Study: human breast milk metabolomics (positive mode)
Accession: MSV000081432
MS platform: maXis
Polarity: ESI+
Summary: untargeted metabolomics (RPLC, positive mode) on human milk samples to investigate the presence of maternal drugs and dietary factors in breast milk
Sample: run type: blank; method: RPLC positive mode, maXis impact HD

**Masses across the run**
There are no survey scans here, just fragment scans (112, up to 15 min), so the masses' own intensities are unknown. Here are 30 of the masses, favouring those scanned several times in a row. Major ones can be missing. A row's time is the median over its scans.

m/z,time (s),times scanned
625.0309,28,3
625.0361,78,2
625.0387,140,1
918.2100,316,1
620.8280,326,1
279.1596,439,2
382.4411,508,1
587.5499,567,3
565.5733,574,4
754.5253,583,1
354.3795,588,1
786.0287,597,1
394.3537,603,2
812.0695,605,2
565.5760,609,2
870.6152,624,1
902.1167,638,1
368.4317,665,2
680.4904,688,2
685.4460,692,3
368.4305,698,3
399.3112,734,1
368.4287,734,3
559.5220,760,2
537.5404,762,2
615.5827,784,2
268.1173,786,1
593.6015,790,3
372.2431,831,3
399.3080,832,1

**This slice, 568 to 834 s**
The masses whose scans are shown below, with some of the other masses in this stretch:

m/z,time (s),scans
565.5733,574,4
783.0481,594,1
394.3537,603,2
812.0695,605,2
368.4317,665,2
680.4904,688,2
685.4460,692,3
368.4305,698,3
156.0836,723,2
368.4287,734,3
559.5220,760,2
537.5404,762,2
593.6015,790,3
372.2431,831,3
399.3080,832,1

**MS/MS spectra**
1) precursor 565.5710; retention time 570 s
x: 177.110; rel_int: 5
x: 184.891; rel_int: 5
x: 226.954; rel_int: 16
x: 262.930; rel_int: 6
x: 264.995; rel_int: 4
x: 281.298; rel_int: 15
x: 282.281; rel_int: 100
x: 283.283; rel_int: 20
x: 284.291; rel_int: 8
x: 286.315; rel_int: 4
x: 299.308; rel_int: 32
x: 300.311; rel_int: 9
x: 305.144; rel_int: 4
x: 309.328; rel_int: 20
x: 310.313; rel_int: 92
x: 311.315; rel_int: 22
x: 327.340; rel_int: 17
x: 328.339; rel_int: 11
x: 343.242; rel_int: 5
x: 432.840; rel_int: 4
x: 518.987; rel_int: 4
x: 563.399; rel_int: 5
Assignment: [M+H]+ of C36H72N2O2; a weak lead is N-[2-(hexadecanoylamino)ethyl]octadecanamide, CCCCCCCCCCCCCCCCCC(=O)NCCNC(=O)CCCCCCCCCCCCCCC or something close to it. A better scan would help confirm this.
Assigned peaks: 281.298 C18H37N2+ | 282.281 C18H36NO+ | 299.308 C18H39N2O+ | 309.328 C20H41N2+ | 310.313 C20H40NO+ | 327.340 C20H43N2O+

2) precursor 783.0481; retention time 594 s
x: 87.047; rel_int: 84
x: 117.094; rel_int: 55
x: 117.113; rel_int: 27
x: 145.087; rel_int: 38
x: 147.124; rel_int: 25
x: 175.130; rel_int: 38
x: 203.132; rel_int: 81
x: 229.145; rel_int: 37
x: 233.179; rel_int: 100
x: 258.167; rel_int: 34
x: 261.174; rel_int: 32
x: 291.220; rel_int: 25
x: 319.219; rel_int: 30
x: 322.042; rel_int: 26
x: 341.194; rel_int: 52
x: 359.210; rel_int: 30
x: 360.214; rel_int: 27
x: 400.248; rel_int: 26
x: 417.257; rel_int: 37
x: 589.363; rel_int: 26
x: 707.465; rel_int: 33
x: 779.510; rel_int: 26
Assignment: Low-mass fragments fit 147.124 C5H15N4O+, 117.113 C4H13N4+.

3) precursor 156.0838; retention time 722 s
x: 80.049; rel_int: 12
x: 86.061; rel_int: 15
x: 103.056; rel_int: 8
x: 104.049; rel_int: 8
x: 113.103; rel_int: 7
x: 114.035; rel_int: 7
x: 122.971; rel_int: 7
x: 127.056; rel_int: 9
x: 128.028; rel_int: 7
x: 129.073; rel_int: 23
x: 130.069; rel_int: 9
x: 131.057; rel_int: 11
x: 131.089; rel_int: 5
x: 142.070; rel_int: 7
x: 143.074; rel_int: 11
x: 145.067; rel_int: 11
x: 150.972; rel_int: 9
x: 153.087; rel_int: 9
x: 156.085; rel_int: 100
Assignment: Losses from the precursor: HCN to 129.073.

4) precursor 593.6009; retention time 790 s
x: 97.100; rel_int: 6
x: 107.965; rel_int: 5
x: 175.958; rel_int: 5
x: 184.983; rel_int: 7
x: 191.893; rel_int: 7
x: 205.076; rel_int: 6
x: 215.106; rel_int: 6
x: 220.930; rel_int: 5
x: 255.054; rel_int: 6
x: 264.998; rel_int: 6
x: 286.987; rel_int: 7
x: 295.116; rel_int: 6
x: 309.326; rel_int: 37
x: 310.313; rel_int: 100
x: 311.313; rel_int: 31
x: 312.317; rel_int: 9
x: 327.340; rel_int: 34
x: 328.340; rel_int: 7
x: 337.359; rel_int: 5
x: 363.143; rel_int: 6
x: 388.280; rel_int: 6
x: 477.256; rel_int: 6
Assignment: Ion formula probably C38H77N2O2+.
Assigned peaks: 97.100 C7H13+ | 309.326 C20H41N2+ | 310.313 C20H40NO+ | 327.340 C20H43N2O+ | 337.359 C22H45N2+
Ranked candidates for C38H76N2O2 [M+H]+: CCCCCCCCCCCCCCCCCC(=O)NCCNC(=O)CCCCCCCCCCCCCCCCC: 48% | not listed: 52%

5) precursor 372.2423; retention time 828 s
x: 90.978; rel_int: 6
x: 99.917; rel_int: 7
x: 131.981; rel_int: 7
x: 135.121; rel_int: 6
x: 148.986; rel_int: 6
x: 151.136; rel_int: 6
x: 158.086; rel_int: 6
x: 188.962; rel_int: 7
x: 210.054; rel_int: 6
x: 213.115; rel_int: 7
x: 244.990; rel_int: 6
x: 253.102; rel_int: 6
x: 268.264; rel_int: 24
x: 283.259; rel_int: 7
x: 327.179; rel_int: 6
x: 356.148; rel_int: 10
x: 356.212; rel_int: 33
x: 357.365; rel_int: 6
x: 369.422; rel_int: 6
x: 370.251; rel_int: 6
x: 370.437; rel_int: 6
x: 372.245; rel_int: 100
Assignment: Ion formula probably C25H30N3+. A better scan would help confirm this.

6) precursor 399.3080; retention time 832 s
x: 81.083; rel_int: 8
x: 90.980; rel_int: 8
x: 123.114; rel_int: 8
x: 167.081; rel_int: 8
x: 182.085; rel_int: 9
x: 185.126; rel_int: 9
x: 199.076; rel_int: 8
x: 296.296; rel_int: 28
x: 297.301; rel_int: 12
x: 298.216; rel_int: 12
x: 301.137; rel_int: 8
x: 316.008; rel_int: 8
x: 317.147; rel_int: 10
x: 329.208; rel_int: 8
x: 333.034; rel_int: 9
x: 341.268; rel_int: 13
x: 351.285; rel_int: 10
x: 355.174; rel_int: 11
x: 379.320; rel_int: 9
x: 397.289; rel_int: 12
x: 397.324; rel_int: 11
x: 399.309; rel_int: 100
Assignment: Ion formula probably C23H43O5+. This spectrum alone may not be enough to confirm it.

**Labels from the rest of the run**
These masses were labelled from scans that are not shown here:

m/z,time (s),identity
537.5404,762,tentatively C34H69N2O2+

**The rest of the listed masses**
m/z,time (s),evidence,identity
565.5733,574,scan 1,"tentatively N-[2-(hexadecanoylamino)ethyl]octadecanamide or an isomer, C36H72N2O2 [M+H]+, usually a lab contaminant"
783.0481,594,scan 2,unassigned
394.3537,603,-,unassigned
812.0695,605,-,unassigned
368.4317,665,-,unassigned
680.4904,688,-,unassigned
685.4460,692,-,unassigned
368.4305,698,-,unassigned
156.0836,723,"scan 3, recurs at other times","unassigned (perhaps background, or a peak's tail)"
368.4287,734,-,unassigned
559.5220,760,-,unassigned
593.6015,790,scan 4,tentatively C38H77N2O2+
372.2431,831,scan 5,tentatively C25H30N3+
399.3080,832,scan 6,tentatively C23H43O5+